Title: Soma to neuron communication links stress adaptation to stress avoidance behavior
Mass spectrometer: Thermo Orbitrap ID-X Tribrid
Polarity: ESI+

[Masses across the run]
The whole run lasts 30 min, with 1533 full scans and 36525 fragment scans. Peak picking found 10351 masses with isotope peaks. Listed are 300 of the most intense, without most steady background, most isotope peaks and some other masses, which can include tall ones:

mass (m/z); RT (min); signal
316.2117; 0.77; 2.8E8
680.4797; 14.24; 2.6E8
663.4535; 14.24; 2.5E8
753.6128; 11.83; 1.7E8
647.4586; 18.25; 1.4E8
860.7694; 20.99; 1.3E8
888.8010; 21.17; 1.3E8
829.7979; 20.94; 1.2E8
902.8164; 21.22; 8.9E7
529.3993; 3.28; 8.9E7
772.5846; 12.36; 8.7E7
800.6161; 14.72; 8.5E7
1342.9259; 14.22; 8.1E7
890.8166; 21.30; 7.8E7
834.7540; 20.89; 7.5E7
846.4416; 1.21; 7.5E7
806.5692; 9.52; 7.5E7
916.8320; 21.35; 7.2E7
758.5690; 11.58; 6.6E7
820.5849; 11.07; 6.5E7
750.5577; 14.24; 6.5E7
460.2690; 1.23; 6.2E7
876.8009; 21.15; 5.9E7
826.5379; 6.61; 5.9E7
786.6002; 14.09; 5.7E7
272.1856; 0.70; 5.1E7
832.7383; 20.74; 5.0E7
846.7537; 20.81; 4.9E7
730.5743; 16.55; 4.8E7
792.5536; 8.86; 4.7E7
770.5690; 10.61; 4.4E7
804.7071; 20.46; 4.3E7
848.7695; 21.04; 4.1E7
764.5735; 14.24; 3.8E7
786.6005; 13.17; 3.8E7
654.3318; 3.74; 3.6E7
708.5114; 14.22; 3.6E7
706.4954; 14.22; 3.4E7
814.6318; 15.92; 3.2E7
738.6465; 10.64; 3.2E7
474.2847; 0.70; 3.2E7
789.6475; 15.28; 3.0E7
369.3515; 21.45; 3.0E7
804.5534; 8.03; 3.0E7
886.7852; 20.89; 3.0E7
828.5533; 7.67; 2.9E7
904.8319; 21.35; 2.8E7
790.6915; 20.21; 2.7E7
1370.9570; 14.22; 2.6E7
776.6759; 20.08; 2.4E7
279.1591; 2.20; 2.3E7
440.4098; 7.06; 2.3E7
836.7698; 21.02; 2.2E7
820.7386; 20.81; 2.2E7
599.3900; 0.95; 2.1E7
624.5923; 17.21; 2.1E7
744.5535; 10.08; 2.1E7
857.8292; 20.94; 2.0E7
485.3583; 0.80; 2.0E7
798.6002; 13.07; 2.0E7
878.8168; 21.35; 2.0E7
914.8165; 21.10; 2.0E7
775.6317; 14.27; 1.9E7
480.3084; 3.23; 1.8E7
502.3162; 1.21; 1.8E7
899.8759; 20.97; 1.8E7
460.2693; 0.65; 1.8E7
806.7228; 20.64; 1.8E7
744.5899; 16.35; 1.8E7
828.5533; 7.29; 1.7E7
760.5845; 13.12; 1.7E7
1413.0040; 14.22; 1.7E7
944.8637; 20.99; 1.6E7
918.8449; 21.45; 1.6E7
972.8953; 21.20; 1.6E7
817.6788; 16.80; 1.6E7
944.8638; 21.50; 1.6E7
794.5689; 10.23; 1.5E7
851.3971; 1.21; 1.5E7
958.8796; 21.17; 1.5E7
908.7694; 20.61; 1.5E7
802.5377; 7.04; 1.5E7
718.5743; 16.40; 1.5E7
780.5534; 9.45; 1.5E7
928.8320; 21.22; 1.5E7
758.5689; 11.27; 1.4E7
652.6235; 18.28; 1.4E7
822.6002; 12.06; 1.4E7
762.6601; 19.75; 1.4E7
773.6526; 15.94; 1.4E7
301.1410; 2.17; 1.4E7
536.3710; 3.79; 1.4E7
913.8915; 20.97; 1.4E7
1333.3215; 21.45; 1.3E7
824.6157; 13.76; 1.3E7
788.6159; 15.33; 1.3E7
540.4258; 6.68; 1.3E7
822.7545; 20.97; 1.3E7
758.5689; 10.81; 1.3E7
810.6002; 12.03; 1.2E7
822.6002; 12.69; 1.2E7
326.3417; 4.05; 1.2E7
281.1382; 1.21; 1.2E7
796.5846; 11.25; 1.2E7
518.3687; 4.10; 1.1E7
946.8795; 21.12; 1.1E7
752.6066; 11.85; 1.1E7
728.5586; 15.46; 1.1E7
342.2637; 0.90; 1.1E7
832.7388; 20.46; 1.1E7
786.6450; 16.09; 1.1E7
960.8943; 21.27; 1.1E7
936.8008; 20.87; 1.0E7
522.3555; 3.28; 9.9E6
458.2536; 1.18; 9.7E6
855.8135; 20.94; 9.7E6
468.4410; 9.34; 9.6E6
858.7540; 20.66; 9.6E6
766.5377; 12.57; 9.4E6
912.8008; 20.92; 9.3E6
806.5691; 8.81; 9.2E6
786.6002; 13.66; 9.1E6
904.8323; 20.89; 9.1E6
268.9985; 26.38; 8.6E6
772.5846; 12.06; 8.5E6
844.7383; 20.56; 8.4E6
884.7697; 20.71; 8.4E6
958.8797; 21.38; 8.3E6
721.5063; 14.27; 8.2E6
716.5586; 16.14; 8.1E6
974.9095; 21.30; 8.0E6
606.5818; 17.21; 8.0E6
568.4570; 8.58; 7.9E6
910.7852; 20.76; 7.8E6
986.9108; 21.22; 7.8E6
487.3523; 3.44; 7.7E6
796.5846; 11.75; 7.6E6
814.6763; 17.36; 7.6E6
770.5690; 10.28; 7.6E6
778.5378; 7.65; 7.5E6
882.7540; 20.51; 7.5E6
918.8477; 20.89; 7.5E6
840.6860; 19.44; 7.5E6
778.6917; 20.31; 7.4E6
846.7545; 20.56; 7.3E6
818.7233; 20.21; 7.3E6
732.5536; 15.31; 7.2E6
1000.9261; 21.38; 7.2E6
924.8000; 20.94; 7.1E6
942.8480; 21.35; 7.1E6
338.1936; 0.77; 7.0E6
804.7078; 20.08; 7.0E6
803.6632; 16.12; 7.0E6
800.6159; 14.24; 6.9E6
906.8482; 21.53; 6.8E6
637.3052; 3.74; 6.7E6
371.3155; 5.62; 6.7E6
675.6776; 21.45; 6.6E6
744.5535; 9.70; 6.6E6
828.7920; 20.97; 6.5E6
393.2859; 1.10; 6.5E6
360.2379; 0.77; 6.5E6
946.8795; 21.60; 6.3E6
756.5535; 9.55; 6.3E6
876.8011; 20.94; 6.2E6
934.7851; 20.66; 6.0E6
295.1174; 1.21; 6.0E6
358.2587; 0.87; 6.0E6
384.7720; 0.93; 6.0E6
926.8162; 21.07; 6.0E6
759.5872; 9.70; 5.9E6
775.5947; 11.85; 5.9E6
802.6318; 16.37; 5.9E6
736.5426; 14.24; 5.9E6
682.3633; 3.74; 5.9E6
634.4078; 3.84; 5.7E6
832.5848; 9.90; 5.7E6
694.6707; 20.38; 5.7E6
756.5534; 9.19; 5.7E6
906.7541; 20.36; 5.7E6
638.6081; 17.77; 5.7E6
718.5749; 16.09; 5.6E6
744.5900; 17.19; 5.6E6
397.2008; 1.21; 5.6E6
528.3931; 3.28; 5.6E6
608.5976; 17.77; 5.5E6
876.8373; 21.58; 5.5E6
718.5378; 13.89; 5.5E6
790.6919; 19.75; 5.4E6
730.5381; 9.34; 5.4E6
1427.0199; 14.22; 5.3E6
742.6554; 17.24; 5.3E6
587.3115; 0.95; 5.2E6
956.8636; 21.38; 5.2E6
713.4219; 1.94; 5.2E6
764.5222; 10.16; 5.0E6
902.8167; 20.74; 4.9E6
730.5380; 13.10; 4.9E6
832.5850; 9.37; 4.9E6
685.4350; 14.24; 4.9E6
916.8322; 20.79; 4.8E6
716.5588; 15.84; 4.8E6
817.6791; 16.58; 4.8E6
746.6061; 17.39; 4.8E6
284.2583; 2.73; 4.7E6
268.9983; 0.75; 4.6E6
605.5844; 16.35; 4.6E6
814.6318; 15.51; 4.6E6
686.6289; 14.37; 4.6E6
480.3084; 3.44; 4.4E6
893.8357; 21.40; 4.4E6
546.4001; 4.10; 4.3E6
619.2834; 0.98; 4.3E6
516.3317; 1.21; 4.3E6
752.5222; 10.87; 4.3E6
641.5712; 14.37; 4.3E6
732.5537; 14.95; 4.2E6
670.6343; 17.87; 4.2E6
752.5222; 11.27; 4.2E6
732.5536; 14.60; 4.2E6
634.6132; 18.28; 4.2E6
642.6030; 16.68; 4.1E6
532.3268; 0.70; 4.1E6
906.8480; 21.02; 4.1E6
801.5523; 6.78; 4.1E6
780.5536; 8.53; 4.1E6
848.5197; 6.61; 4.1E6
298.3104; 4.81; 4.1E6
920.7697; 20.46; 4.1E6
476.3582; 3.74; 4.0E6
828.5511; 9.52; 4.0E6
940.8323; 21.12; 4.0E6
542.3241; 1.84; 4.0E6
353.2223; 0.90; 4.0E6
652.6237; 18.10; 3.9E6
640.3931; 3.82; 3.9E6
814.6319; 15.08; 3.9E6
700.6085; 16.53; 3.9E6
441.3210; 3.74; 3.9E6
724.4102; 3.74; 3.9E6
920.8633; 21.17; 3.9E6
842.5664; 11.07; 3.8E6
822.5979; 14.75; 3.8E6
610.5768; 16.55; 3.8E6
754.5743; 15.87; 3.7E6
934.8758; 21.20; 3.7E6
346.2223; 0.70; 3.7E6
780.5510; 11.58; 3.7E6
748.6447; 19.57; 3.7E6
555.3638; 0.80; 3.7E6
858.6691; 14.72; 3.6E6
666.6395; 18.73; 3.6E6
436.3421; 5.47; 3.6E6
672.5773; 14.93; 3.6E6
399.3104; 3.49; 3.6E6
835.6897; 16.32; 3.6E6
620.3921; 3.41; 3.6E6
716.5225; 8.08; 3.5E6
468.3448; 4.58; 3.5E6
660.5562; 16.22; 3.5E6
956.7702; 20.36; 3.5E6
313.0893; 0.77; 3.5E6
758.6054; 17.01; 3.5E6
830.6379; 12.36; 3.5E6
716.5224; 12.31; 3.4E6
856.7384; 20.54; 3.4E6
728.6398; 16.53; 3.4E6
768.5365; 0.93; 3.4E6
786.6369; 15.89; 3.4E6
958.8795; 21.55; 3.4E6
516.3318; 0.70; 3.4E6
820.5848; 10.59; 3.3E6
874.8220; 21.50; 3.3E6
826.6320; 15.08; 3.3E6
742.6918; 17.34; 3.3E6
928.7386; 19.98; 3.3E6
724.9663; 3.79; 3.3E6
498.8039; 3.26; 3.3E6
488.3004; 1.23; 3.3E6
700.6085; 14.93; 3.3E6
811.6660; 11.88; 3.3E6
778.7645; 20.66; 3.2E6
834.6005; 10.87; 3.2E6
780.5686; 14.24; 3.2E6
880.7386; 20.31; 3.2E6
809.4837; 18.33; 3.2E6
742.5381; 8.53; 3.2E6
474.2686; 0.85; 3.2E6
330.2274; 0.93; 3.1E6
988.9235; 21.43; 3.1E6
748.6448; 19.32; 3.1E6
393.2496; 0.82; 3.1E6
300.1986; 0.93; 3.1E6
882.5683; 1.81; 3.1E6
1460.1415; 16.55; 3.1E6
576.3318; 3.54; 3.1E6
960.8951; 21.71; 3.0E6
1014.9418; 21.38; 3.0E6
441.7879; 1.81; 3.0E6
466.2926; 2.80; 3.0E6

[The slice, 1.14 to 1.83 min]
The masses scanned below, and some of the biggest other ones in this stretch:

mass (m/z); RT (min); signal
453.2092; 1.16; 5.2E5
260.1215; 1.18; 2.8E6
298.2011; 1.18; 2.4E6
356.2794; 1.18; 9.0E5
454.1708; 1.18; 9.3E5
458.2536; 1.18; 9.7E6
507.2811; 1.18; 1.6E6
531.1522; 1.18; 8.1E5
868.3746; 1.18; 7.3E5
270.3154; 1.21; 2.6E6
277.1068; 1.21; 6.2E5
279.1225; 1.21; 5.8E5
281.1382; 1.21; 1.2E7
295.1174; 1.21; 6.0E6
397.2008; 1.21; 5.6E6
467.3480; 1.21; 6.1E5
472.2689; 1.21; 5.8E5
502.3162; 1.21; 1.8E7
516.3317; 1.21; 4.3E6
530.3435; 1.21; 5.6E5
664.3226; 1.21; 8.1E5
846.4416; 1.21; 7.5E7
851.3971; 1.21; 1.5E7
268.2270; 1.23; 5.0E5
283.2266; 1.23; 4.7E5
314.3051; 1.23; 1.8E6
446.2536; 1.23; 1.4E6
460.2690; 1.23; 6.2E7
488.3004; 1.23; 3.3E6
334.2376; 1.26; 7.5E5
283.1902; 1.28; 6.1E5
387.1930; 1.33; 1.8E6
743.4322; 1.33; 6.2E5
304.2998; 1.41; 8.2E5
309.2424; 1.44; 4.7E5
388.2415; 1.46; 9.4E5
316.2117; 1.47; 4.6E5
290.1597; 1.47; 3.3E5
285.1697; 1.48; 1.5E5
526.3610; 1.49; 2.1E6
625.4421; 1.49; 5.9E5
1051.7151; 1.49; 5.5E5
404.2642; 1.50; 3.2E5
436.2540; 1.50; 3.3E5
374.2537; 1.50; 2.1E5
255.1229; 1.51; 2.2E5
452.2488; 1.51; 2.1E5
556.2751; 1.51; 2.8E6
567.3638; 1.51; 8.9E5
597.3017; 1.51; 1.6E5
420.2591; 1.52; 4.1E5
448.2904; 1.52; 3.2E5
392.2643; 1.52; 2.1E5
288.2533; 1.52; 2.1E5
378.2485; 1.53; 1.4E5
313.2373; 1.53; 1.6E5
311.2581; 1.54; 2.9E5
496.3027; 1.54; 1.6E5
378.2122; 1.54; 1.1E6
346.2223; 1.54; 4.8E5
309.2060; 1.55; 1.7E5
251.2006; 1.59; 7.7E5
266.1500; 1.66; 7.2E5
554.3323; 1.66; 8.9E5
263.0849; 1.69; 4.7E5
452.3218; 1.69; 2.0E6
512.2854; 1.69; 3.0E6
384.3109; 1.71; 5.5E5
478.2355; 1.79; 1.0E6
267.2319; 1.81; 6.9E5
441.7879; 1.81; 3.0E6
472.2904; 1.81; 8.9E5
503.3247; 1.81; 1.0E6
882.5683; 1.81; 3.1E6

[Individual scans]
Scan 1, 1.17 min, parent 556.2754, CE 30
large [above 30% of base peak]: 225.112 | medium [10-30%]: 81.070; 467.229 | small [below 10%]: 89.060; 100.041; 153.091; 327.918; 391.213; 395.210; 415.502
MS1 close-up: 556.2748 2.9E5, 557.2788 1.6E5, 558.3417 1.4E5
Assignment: C27H42NO11+; most likely C27H38O11 as [M+NH4]+. No structure assigned.
Possible structures for C27H38O11 [M+NH4]+ (probability):
  0.46 C=CC(=O)OCC(CC)(COCCC(=O)OCC(CC)(COC(=O)C=C)COC(=O)C=C)COC(=O)C=C
  0.04 C=CC(=O)OCCC(=O)OCC(CC)(COCC(CC)(COC(=O)C=C)COC(=O)C=C)COC(=O)C=C (in silico)
  0.50 other
Peak assignments:
  467.229: C27H33NO6+•
  225.112: C12H17O4+
  153.091: C9H13O2+
  89.060: C4H9O2+
  81.070: C6H9+

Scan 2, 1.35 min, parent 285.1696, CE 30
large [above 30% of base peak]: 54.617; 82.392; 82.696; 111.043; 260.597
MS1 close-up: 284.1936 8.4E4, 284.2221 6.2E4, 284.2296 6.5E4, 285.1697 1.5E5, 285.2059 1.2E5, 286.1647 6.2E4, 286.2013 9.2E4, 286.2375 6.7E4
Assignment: Tentative composition C15H25O5+. Another ion of the same compound would help confirm this. Much of the strong signal is not assigned to this ion. The spectrum may be mixed.

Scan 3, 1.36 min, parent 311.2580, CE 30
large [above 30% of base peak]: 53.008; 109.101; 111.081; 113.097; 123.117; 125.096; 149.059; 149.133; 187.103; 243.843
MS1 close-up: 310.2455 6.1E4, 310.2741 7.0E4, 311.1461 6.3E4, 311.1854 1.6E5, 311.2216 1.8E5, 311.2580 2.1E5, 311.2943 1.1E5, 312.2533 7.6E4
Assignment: A weak lead: FA 19:2;O, C19H34O3, [M+H]+. The spectrum may be mixed.
Peak assignments:
  149.133: C11H17+ loss of C8H18O3
  125.096: C8H13O+ loss of C11H22O2
  123.117: C9H15+ loss of C10H20O3
  113.097: C7H13O+ loss of C12H22O2
  111.081: C7H11O+
  109.101: C8H13+

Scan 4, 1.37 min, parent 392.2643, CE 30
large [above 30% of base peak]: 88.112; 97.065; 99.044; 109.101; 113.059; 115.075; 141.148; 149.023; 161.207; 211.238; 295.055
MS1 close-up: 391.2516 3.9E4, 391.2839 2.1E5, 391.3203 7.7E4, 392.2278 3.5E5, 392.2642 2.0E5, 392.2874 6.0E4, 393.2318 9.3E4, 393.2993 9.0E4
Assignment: Tentative composition C19H38NO7+. Another ion of the same compound would help confirm this. The spectrum may be mixed.
Peak assignments:
  149.023: C8H5O3+
  115.075: C6H11O2+
  113.059: C6H9O2+
  109.101: C8H13+
  99.044: C5H7O2+
  97.065: C6H9O+
  88.112: C5H14N+

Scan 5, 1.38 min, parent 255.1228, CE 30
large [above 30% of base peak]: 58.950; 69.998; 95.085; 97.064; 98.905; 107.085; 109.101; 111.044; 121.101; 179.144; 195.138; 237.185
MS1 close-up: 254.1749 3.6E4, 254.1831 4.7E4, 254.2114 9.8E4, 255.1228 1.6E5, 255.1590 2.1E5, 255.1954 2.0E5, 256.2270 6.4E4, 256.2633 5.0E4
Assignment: Tentative composition C13H19O5+. This scan alone may not settle the call. The spectrum may be mixed.
Peak assignments:
  121.101: C9H13+ loss of C4H6O5
  111.044: C6H7O2+ loss of C7H12O3
  109.101: C8H13+ loss of C5H6O5
  107.085: C8H11+ loss of C5H8O5
  97.064: C6H9O+ loss of C7H10O4
  95.085: C7H11+ loss of C6H8O5

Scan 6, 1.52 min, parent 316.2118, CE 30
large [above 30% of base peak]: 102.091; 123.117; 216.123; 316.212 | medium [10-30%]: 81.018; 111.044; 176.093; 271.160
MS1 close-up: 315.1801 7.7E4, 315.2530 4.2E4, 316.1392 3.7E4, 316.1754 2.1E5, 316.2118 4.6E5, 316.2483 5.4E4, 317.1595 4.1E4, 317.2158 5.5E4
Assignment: Tentatively COC(=O)CCC(=O)OCCN1C(C)(C)CC(O)CC1(C)C or a related isomer (C16H29NO5, [M+H]+).
Possible structures for C16H29NO5 [M+H]+ (probability):
  0.33 COC(=O)CCC(=O)OCCN1C(C)(C)CC(O)CC1(C)C
  0.13 C=C(CC(=O)OC)OOCCN1C(C)(C)CC(O)CC1(C)C
  0.04 CC1(C)CC(O)CC(C)(C)N1CCOC(=O)CCCC(=O)O (in silico)
  0.50 other
Peak assignments:
  316.212: C16H30NO5+ precursor
  216.123: C10H18NO4+ loss of C6H12O
  123.117: C9H15+ loss of C7H15NO5
  111.044: C6H7O2+
  102.091: C5H12NO+

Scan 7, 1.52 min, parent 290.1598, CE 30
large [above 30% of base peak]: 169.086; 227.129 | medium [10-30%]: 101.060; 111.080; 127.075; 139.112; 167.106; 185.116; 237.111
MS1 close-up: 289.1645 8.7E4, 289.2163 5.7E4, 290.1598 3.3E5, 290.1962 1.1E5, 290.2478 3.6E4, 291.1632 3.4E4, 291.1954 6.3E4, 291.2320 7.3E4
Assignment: C13H24NO6+; most likely C13H20O6 as [M+NH4]+. No structure assigned.
Possible structures for C13H20O6 [M+NH4]+ (probability):
  0.05 6,8-dioxotridecanedioic acid, O=C(O)CCCCC(=O)CC(=O)CCCCC(=O)O
  0.03 CCC1CC(=O)OC(C)CC(=O)OC(C)CC(=O)O1
  0.03 CC(C)(CC(=O)CC(=O)CC(C)(C)C(=O)O)C(=O)O (in silico)
  0.89 other
Peak assignments:
  237.111: C13H17O4+ loss of 2 H2O + NH3
  185.116: C10H17O3+ loss of C3H7NO3
  169.086: C9H13O3+ loss of C4H11NO3
  167.106: C10H15O2+ loss of C3H9NO4
  139.112: C9H15O+ loss of C4H9NO5
  127.075: C7H11O2+ loss of C6H13NO4
  111.080: C7H11O+ loss of C6H13NO5
  101.060: C5H9O2+ loss of C8H15NO4

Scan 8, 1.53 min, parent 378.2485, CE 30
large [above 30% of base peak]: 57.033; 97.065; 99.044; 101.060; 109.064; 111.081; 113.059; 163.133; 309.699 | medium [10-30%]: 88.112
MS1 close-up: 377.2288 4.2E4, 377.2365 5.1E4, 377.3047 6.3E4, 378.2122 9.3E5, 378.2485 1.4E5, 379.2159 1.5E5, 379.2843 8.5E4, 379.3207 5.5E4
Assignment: Tentative composition C18H36NO7+. The spectrum may be mixed.
Peak assignments:
  163.133: C8H19O3+
  113.059: C6H9O2+
  111.081: C7H11O+
  109.064: C7H9O+
  101.060: C5H9O2+
  99.044: C5H7O2+
  97.065: C6H9O+
  88.112: C5H14N+
  57.033: C3H5O+

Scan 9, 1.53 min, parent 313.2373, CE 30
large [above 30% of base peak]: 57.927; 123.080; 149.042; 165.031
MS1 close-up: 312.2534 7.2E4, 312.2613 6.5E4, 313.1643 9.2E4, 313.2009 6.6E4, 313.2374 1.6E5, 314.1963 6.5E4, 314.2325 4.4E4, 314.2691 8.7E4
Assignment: Tentative composition C18H33O4+. This scan alone may not settle the call. Much of the strong signal is not assigned to this ion. The spectrum may be mixed.

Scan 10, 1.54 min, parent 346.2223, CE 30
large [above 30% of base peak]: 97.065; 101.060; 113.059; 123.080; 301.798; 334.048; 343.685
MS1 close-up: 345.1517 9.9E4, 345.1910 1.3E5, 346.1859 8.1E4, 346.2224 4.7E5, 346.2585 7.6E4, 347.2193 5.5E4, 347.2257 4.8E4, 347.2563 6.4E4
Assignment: Tentative composition C17H32NO6+.
Peak assignments:
  123.080: C8H11O+
  113.059: C6H9O2+
  101.060: C5H9O2+
  97.065: C6H9O+

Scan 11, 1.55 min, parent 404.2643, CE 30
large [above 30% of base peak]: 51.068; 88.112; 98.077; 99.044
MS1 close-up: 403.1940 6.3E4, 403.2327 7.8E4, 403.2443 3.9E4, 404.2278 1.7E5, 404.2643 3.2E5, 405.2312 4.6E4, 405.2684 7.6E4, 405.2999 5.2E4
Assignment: Tentative composition C20H38NO7+. This scan alone may not settle the call.
Peak assignments:
  99.044: C5H7O2+
  88.112: C5H14N+

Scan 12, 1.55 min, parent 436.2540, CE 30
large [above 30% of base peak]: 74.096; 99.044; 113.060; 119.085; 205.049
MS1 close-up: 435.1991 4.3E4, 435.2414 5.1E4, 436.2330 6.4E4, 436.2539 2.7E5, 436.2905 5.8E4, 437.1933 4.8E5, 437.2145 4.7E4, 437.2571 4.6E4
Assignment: Formula only (level 4): ion C20H38NO9+; adduct uncertain.
Peak assignments:
  205.049: C11H9O4+
  119.085: C9H11+
  113.060: C6H9O2+
  99.044: C5H7O2+

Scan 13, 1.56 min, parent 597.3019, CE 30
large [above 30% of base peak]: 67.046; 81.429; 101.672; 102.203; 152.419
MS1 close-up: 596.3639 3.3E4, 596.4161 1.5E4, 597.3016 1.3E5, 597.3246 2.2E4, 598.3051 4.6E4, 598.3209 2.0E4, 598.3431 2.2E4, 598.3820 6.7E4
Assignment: Tentative composition C29H45N2O11+. Another ion of the same compound would help confirm this. Much of the strong signal is not assigned to this ion.

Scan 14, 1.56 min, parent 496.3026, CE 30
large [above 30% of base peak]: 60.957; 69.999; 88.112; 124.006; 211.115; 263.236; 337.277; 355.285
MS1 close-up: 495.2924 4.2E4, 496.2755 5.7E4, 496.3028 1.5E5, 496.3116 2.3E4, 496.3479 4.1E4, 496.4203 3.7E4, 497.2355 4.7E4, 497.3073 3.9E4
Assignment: Tentative composition C23H47NO8P+. This scan alone may not settle the call. The spectrum may be mixed.

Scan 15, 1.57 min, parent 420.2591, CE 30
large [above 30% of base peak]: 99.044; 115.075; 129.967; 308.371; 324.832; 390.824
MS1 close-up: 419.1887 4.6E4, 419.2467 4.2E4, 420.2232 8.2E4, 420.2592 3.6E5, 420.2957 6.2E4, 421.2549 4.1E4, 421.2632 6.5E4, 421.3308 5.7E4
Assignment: Tentative composition C20H38NO8+. This scan alone may not settle the call. Much of the strong signal is not assigned to this ion.

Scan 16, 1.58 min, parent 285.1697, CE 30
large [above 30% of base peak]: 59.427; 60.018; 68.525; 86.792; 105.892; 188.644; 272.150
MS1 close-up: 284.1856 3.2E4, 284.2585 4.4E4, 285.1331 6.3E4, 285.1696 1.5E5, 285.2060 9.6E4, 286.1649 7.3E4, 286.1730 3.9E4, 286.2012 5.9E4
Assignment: Tentative composition C15H25O5+. This scan alone may not settle the call. Much of the strong signal is not assigned to this ion. The spectrum may be mixed.

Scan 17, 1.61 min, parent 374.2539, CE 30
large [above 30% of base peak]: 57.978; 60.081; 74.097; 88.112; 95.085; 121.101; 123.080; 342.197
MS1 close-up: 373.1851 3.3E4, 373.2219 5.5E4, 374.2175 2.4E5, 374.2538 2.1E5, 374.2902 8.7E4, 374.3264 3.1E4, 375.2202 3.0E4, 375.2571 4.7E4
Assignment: Tentative composition C19H36NO6+. This scan alone may not settle the call. The spectrum may be mixed.
Peak assignments:
  123.080: C8H11O+
  121.101: C9H13+
  95.085: C7H11+
  88.112: C5H14N+
  74.097: C4H12N+
  60.081: C3H10N+

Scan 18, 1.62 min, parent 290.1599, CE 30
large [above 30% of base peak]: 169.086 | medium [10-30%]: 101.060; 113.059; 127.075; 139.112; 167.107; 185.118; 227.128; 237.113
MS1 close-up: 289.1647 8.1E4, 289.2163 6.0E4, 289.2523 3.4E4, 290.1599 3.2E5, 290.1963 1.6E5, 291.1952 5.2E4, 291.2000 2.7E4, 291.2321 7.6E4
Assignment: C13H24NO6+; most likely C13H20O6 as [M+NH4]+. No structure assigned.
Peak assignments:
  227.128: C12H19O4+ loss of CH5NO2
  185.118: C10H17O3+ loss of C3H7NO3
  169.086: C9H13O3+ loss of C4H11NO3
  167.107: C10H15O2+ loss of C3H9NO4
  139.112: C9H15O+ loss of C4H9NO5
  127.075: C7H11O2+ loss of C6H13NO4
  113.059: C6H9O2+ loss of C7H15NO4
  101.060: C5H9O2+ loss of C8H15NO4

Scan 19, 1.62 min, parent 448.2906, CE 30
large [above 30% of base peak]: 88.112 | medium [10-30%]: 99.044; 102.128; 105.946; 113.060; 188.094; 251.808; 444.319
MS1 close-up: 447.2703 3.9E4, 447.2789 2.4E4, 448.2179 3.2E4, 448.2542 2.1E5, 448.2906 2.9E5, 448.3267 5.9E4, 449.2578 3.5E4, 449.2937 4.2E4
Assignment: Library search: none. Candidate ion formulas, none certain: C22H42NO8+, score 0.68. Assuming C22H42NO8+: assigned ions: 113.060 C6H9O2+, 99.044 C5H7O2+. The spectrum may be mixed.

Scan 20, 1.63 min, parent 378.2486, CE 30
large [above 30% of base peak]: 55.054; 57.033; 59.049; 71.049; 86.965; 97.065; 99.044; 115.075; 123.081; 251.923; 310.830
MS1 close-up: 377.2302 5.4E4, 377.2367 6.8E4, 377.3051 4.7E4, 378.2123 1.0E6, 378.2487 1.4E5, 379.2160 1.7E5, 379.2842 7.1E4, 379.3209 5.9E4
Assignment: Composition C18H36NO7+; not identified further.
Peak assignments:
  123.081: C8H11O+
  115.075: C6H11O2+
  99.044: C5H7O2+
  97.065: C6H9O+
  71.049: C4H7O+
  59.049: C3H7O+
  57.033: C3H5O+
  55.054: C4H7+

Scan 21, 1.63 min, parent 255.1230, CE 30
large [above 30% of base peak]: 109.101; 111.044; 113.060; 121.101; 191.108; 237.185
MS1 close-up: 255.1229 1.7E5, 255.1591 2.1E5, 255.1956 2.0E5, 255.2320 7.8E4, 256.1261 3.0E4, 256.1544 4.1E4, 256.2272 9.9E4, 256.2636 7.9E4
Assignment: Tentative composition C13H19O5+. This scan alone may not settle the call. The spectrum may be mixed.
Peak assignments:
  121.101: C9H13+ loss of C4H6O5
  113.060: C6H9O2+ loss of C7H10O3
  111.044: C6H7O2+ loss of C7H12O3
  109.101: C8H13+ loss of C5H6O5

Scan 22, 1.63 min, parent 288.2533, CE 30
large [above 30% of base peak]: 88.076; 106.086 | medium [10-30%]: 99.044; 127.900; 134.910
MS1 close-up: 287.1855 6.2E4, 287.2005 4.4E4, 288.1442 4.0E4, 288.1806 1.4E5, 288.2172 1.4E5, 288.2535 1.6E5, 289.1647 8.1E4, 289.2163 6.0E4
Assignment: Tentatively Lauryl diethanolamide, CCCCCCCCCCCC(=O)N(CCO)CCO or a related isomer (C16H33NO3, [M+H]+). The spectrum may be mixed.
Possible structures for C16H33NO3 [M+H]+ (probability):
  0.32 Lauryl diethanolamide, CCCCCCCCCCCC(=O)N(CCO)CCO
  0.68 other
Peak assignments:
  106.086: C4H12NO2+ loss of C12H22O
  99.044: C5H7O2+
  88.076: C4H10NO+

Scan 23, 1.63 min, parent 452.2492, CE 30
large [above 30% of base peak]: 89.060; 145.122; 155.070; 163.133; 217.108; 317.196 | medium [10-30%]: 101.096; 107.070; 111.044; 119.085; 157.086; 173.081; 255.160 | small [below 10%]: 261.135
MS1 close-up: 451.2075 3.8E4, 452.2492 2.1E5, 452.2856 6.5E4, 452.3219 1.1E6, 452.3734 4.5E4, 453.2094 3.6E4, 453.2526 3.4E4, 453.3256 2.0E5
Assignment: Tentative composition C20H38NO10+. The spectrum may be mixed.
Peak assignments:
  173.081: C8H13O4+
  163.133: C8H19O3+
  157.086: C8H13O3+
  155.070: C8H11O3+
  145.122: C8H17O2+
  119.085: C9H11+
  111.044: C6H7O2+
  107.070: C4H11O3+
  101.096: C6H13O+
  89.060: C4H9O2+

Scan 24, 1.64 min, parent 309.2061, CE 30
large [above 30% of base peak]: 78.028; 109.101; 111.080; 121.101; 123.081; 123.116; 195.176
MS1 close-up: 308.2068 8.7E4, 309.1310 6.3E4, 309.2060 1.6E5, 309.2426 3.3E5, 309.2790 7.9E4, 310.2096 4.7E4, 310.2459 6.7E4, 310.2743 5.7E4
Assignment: Composition C18H29O4+; not identified further.
Peak assignments:
  123.116: C9H15+ loss of C9H14O4
  123.081: C8H11O+ loss of C10H18O3
  121.101: C9H13+ loss of C9H16O4
  111.080: C7H11O+ loss of C11H18O3
  109.101: C8H13+

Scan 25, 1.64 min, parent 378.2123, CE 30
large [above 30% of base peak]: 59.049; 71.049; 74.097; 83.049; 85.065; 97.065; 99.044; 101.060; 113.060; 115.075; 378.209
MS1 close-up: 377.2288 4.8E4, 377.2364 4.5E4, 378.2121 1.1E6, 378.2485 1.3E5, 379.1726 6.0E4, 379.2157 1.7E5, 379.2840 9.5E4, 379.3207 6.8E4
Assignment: Tentative composition C17H32NO8+. This scan alone may not settle the call.
Peak assignments:
  378.209: C17H32NO8+ precursor
  115.075: C6H11O2+
  113.060: C6H9O2+
  101.060: C5H9O2+
  99.044: C5H7O2+
  97.065: C6H9O+
  85.065: C5H9O+
  83.049: C5H7O+
  71.049: C4H7O+
  59.049: C3H7O+

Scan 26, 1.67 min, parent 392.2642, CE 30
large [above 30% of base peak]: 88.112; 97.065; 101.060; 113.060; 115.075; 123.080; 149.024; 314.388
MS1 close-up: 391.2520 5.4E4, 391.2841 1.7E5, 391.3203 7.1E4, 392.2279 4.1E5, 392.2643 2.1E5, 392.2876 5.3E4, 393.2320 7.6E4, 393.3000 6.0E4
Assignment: Tentative composition C19H38NO7+. The spectrum may be mixed.
Peak assignments:
  149.024: C8H5O3+
  123.080: C8H11O+
  115.075: C6H11O2+
  113.060: C6H9O2+
  101.060: C5H9O2+
  97.065: C6H9O+
  88.112: C5H14N+

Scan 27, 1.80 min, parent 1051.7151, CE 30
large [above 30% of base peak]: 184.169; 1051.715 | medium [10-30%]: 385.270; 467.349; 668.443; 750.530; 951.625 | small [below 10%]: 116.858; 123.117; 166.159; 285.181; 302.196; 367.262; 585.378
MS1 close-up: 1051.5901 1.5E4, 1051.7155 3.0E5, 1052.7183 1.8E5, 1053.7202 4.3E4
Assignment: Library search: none. No formula scored well. Small ions: 166.159 C11H20N+, 123.117 C9H15+.

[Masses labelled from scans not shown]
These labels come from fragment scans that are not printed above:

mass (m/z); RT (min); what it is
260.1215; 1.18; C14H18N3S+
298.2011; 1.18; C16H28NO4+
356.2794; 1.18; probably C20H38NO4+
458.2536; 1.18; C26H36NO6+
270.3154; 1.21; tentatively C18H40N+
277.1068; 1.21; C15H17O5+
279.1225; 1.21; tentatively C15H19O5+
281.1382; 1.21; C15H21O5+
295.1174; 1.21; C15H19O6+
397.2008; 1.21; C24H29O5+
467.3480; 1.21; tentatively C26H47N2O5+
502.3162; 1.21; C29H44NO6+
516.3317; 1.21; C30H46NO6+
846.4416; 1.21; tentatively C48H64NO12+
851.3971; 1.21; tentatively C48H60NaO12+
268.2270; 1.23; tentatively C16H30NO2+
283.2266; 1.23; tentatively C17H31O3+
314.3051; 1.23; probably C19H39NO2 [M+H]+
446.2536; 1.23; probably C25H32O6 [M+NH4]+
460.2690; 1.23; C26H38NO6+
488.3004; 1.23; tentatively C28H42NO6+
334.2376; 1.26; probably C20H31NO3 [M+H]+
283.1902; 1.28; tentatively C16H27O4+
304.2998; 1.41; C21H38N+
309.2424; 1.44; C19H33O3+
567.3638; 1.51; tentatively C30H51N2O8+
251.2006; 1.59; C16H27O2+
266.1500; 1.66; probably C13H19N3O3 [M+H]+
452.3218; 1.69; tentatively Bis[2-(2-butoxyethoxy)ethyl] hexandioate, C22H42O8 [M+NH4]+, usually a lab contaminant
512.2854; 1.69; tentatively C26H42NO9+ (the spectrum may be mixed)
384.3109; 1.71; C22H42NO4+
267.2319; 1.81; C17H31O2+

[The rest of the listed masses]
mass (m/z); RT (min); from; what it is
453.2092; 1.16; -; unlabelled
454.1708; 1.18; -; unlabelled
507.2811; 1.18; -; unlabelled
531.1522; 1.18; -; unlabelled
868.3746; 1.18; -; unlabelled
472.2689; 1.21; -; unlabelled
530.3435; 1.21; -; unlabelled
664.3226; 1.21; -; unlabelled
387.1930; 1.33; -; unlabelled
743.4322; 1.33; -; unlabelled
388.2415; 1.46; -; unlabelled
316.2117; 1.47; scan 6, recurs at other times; tentatively COC(=O)CCC(=O)OCCN1C(C)(C)CC(O)CC1(C)C or an isomer, C16H29NO5 [M+H]+, usually a lab contaminant (perhaps background, or a peak's tail)
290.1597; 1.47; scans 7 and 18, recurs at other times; probably C13H20O6 [M+NH4]+ (perhaps background, or a peak's tail)
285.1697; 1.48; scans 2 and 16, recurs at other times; tentatively C15H25O5+ (the spectrum may be mixed) (perhaps background, or a peak's tail)
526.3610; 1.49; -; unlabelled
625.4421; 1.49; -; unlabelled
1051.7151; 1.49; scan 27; unlabelled
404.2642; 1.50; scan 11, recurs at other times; tentatively C20H38NO7+ (perhaps background, or a peak's tail)
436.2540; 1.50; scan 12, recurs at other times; C20H38NO9+ (perhaps background, or a peak's tail)
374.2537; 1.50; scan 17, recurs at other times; tentatively C19H36NO6+ (the spectrum may be mixed) (perhaps background, or a peak's tail)
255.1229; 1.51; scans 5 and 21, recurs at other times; tentatively C13H19O5+ (the spectrum may be mixed) (perhaps background, or a peak's tail)
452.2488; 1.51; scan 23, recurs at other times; tentatively C20H38NO10+ (the spectrum may be mixed) (perhaps background, or a peak's tail)
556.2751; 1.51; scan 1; probably C27H38O11 [M+NH4]+
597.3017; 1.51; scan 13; tentatively C29H45N2O11+ (the spectrum may be mixed)
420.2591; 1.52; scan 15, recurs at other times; tentatively C20H38NO8+ (the spectrum may be mixed) (perhaps background, or a peak's tail)
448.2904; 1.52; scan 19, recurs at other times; unlabelled (perhaps background, or a peak's tail)
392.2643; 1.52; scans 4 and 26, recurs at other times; tentatively C19H38NO7+ (the spectrum may be mixed) (perhaps background, or a peak's tail)
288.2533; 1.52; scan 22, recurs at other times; tentatively Lauryl diethanolamide or an isomer, C16H33NO3 [M+H]+ (the spectrum may be mixed), usually a lab contaminant (perhaps background, or a peak's tail)
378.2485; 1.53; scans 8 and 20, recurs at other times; tentatively C18H36NO7+ (the spectrum may be mixed) (perhaps background, or a peak's tail)
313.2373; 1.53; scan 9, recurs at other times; tentatively C18H33O4+ (the spectrum may be mixed) (perhaps background, or a peak's tail)
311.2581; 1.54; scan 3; tentatively FA 19:2;O, C19H34O3 [M+H]+ (the spectrum may be mixed)
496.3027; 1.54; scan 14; tentatively C23H47NO8P+ (the spectrum may be mixed)
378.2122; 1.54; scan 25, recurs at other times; tentatively C17H32NO8+ (perhaps background, or a peak's tail)
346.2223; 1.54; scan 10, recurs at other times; tentatively C17H32NO6+ (perhaps background, or a peak's tail)
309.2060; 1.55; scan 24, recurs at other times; C18H29O4+ (perhaps background, or a peak's tail)
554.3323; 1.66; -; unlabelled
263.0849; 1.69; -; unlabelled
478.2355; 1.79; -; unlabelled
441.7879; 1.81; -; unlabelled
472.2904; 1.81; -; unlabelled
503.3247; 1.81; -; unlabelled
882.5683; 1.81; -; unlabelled